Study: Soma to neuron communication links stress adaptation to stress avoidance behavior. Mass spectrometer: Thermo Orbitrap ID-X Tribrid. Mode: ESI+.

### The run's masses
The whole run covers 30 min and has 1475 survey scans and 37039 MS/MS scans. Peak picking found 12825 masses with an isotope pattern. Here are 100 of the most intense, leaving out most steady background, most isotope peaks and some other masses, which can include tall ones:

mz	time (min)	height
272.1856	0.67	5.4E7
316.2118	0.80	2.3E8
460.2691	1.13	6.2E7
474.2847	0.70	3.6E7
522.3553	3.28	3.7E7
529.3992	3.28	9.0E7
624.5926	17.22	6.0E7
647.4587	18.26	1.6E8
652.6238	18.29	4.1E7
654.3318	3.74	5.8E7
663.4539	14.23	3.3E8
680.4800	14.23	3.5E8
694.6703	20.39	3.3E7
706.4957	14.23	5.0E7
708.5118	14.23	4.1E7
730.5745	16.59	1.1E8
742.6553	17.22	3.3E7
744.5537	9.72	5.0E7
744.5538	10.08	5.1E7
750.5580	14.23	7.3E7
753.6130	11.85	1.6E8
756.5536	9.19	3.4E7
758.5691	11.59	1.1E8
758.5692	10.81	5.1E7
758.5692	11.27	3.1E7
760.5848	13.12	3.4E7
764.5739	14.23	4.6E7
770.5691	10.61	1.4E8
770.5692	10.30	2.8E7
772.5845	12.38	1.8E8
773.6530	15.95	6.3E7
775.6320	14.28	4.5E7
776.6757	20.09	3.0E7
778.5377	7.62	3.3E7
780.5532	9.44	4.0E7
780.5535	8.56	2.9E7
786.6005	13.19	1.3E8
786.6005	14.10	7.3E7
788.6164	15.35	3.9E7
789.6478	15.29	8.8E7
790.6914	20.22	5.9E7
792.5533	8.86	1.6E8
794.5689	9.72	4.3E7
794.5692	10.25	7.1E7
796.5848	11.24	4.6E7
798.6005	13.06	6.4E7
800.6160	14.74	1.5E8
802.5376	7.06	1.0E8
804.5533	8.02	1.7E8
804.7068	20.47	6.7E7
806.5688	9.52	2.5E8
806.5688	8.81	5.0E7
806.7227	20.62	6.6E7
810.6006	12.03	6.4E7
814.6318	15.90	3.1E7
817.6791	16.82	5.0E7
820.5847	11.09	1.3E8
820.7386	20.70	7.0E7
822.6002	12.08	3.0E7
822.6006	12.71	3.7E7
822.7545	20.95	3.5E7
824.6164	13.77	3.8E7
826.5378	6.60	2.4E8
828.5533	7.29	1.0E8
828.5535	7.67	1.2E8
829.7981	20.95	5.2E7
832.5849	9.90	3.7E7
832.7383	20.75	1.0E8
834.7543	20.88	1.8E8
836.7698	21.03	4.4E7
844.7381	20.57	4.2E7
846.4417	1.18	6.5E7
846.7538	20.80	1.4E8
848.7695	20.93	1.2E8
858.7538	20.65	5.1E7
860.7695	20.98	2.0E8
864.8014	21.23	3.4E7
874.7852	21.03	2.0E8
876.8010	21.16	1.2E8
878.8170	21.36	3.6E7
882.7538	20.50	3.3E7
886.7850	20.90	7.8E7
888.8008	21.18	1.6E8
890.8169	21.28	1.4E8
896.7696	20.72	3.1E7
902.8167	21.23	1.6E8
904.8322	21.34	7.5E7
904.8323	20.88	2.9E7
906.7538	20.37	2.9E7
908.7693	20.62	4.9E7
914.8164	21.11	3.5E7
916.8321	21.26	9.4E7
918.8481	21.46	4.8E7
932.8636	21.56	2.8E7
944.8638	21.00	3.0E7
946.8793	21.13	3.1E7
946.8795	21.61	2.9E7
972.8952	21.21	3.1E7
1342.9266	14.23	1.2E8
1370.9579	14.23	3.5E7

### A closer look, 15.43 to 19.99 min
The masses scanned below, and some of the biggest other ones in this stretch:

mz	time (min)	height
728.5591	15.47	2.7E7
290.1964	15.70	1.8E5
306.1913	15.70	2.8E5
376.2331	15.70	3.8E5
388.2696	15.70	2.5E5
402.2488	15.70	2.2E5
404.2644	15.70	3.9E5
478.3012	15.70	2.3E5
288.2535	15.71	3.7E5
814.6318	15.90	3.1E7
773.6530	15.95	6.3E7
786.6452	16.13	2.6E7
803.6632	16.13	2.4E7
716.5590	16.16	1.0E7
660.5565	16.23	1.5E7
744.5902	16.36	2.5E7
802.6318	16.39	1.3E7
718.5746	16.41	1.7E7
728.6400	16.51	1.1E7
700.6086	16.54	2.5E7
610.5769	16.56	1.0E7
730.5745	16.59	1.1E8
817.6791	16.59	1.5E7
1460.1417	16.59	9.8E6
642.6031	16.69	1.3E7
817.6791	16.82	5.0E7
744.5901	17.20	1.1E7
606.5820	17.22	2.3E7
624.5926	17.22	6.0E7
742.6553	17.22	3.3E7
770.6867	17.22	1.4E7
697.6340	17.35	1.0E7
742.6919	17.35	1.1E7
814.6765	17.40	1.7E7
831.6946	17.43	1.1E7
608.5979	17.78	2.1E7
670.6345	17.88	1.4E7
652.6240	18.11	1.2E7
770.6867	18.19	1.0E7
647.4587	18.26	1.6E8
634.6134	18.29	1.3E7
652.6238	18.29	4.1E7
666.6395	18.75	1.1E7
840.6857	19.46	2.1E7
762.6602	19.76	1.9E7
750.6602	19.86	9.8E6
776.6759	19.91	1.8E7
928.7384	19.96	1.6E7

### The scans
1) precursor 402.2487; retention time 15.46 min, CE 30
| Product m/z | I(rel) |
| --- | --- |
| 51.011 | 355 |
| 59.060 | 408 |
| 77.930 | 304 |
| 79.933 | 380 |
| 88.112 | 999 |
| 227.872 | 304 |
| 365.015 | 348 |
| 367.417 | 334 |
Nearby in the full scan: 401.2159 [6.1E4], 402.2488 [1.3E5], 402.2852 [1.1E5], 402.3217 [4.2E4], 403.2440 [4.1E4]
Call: Ion formula probably C20H36NO7+. This scan alone may not settle the call. Much of the strong signal is not assigned to this ion. The spectrum may be mixed.

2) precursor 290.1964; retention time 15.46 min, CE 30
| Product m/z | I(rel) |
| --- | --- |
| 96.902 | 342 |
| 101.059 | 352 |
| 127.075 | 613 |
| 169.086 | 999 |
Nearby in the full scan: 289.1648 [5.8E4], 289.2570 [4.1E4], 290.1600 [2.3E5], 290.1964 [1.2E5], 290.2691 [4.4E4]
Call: Ion formula probably C14H28NO5+. This scan alone may not settle the call. The spectrum may be mixed.

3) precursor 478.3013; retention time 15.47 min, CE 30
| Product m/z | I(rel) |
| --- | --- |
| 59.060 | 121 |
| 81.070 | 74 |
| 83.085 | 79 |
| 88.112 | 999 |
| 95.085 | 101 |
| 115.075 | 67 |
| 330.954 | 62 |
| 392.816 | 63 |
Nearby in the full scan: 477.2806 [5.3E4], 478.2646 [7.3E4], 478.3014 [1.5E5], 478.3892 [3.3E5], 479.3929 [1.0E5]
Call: Low-mass fragments fit 95.085 C7H11+, 88.112 C5H14N+, 83.085 C6H11+, 81.070 C6H9+, 59.060 C2H7N2+. The spectrum may be mixed.

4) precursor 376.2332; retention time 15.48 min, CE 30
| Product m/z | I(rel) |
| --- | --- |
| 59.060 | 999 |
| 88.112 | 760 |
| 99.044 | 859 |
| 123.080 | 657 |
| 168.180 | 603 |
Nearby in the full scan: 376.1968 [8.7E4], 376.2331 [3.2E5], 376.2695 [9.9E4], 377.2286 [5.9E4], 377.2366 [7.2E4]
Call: Ion formula probably C18H34NO7+. This scan alone may not settle the call.

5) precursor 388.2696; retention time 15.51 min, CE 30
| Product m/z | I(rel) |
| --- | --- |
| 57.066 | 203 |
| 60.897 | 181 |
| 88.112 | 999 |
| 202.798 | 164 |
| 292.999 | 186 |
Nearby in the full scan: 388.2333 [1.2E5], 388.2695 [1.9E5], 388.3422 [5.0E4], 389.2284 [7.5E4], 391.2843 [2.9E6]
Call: Low-mass fragments fit 88.112 C5H14N+. Ranked ion formulas (unconfirmed): C20H38NO6+ 0.17. The spectrum may be mixed.

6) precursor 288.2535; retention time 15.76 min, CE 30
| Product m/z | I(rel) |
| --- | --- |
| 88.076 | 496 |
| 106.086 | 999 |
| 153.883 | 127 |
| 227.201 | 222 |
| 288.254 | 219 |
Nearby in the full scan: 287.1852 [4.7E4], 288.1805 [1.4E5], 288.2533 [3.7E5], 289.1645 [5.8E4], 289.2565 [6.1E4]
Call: Lauryl diethanolamide, CCCCCCCCCCCC(=O)N(CCO)CCO or a close isomer (C16H33NO3, [M+H]+). Likely class: Fatty Acyls.
Chance of each structure for C16H33NO3 [M+H]+: Lauryl diethanolamide, CCCCCCCCCCCC(=O)N(CCO)CCO 16% | other 84%

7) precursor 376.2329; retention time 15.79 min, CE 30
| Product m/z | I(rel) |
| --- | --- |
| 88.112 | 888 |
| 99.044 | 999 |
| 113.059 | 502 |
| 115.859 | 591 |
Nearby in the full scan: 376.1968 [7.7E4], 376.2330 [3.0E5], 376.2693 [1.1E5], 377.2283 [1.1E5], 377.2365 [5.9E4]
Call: Peaks explained: 113.059 C6H9O2+, 99.044 C5H7O2+, 88.112 C5H14N+. Ion formula probably C18H34NO7+.

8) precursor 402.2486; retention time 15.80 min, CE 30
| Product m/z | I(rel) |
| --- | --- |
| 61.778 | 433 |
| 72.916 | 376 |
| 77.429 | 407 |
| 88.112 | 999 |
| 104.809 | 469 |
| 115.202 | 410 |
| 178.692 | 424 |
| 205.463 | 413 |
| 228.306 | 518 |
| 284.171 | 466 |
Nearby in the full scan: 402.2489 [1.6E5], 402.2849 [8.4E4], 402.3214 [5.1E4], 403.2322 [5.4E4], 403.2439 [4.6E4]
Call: Ion formula probably C20H36NO7+. This scan alone may not settle the call. Much of the strong signal is not assigned to this ion. The spectrum may be mixed.

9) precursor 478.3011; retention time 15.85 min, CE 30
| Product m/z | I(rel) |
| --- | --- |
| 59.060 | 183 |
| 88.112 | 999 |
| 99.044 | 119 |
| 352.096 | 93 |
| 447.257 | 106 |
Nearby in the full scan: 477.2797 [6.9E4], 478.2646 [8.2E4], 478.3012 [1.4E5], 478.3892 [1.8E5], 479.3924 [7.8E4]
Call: Low-mass fragments fit 99.044 C5H7O2+, 88.112 C5H14N+, 59.060 C2H7N2+. The spectrum may be mixed.

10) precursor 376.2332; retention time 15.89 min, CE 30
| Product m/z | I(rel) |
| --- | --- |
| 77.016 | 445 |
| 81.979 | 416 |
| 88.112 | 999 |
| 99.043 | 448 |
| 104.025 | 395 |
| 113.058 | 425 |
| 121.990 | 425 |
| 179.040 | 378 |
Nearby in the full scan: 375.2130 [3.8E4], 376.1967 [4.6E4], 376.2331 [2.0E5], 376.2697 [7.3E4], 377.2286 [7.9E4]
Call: Ion formula probably C18H34NO7+. This scan alone may not settle the call.

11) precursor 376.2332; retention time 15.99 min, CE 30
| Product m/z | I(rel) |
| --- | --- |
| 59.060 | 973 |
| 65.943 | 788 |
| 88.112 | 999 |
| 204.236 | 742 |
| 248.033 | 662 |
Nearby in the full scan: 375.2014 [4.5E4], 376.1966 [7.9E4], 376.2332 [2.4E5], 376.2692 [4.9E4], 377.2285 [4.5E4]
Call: Ion formula probably C18H34NO7+. This scan alone may not settle the call. Much of the strong signal is not assigned to this ion.

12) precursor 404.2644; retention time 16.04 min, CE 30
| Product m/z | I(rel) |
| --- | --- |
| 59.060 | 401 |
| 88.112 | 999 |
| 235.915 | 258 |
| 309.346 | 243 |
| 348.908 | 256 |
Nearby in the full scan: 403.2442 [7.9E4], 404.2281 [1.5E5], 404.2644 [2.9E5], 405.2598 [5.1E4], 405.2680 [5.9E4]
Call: Ion formula probably C20H38NO7+. Another ion of the same compound would help confirm this. Much of the strong signal is not assigned to this ion.

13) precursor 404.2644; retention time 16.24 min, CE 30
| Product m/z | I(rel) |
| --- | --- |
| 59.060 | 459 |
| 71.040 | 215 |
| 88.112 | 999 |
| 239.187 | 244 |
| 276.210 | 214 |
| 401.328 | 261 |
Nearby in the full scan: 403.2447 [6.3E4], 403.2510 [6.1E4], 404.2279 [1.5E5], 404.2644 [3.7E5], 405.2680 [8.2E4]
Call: Low-mass fragments fit 88.112 C5H14N+, 59.060 C2H7N2+.

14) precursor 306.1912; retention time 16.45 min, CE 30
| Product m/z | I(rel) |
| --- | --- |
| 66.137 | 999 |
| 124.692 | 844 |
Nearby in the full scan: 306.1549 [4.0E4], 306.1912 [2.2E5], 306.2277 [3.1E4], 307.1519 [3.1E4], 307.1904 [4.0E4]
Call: Ion formula probably C14H28NO6+. This scan alone may not settle the call. Much of the strong signal is not assigned to this ion.

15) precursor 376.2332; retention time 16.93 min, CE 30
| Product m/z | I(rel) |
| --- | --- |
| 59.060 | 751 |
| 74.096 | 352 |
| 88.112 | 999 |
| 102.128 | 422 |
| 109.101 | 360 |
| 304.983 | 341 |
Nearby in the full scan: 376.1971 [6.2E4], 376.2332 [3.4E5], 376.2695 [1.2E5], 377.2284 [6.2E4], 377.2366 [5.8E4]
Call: Ion formula probably C18H34NO7+. This scan alone may not settle the call.

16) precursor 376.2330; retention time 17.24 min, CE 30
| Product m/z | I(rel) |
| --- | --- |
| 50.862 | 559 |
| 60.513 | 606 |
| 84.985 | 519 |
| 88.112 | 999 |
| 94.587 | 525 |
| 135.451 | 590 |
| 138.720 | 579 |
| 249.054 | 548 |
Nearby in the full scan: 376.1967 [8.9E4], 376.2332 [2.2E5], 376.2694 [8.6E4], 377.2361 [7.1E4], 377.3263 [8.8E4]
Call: Ion formula probably C18H34NO7+. This scan alone may not settle the call. Much of the strong signal is not assigned to this ion.

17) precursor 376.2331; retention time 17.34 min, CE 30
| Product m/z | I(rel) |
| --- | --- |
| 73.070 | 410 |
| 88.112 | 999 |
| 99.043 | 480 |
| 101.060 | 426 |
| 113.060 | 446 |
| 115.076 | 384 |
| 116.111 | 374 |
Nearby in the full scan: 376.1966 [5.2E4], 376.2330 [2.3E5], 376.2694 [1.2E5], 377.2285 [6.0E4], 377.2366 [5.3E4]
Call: Ion formula probably C18H34NO7+. This scan alone may not settle the call.

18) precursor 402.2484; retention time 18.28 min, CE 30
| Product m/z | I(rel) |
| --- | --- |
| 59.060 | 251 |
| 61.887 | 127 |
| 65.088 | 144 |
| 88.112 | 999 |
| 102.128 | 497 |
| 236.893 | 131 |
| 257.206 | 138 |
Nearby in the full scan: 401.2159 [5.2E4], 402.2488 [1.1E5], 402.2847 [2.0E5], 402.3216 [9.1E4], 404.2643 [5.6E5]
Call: Low-mass fragments fit 102.128 C6H16N+, 88.112 C5H14N+, 59.060 C2H7N2+. The spectrum may be mixed.

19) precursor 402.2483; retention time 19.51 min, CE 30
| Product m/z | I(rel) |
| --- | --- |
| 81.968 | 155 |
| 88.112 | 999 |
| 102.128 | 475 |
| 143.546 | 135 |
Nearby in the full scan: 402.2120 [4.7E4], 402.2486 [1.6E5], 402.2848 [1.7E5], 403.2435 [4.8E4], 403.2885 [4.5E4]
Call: Ion formula probably C20H36NO7+. Another ion of the same compound would help confirm this. The spectrum may be mixed.

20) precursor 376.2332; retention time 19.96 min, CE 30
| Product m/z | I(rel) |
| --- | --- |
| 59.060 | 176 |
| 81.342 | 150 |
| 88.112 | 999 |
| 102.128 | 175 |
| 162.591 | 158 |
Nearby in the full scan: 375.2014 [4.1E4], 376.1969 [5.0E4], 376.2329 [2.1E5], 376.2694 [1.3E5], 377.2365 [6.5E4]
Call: Ion formula probably C18H34NO7+. This scan alone may not settle the call. The spectrum may be mixed.

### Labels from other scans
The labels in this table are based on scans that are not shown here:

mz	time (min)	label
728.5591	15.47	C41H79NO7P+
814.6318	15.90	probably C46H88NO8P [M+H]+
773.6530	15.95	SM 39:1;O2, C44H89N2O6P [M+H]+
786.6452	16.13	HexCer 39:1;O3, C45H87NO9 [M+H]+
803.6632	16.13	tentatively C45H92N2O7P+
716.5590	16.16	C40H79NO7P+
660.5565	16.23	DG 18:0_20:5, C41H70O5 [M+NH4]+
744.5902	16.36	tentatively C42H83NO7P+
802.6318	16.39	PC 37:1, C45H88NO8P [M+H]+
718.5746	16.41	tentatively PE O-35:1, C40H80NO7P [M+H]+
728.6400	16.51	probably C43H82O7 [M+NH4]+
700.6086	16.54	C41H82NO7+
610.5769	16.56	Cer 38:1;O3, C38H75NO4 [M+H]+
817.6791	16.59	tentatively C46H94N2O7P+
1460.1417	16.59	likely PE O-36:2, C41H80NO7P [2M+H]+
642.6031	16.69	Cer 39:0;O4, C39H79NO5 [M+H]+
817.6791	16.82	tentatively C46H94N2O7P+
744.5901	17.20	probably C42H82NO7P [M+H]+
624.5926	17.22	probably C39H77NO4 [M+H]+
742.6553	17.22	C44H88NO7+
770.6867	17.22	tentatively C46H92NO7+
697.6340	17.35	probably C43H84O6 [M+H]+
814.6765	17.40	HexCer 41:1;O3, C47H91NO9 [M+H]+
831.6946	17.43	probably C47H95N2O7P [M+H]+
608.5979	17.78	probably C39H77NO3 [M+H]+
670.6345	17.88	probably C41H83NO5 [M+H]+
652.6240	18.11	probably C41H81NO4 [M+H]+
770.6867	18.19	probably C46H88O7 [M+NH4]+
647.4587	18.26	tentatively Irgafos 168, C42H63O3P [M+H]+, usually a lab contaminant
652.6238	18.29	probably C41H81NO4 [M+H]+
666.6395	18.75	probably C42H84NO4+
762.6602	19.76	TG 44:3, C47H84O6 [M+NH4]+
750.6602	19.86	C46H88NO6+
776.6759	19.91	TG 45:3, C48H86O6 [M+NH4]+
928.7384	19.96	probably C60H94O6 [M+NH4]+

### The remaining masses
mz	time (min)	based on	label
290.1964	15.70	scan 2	tentatively C14H28NO5+ (the spectrum may be mixed)
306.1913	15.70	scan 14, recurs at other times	tentatively C14H28NO6+ (the spectrum may be mixed) (perhaps background, or a peak's tail)
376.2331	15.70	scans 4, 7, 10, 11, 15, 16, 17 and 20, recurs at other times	tentatively C18H34NO7+ (perhaps background, or a peak's tail)
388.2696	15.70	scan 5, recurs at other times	unassigned (perhaps background, or a peak's tail)
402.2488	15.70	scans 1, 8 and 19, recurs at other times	tentatively C20H36NO7+ (the spectrum may be mixed) (perhaps background, or a peak's tail)
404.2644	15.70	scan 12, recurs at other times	tentatively C20H38NO7+ (the spectrum may be mixed) (perhaps background, or a peak's tail)
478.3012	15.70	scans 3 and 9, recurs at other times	unassigned (perhaps background, or a peak's tail)
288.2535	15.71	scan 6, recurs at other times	Lauryl diethanolamide or an isomer, C16H33NO3 [M+H]+, usually a lab contaminant (perhaps background, or a peak's tail)
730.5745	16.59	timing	probably [M+H]+ of the molecule that gives 1460.1417 (likely PE O-36:2)
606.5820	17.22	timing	probably [M+H-H2O]+ of the molecule that gives 624.5926 (C39H77NO4)
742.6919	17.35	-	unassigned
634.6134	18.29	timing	probably [M+H-H2O]+ of the molecule that gives 652.6238 (C41H81NO4)
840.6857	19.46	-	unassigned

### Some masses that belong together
- At 16.59 min, 2 masses probably come from one molecule, likely PE O-36:2 (C41H80NO7P): 1460.1417 [2M+H]+ and 730.5745 [M+H]+.
- At 17.22 min, 2 masses probably come from one molecule, C39H77NO4: 624.5926 [M+H]+ and 606.5820 [M+H-H2O]+.
- At 18.29 min, 2 masses probably come from one molecule, C41H81NO4: 652.6238 [M+H]+ and 634.6134 [M+H-H2O]+.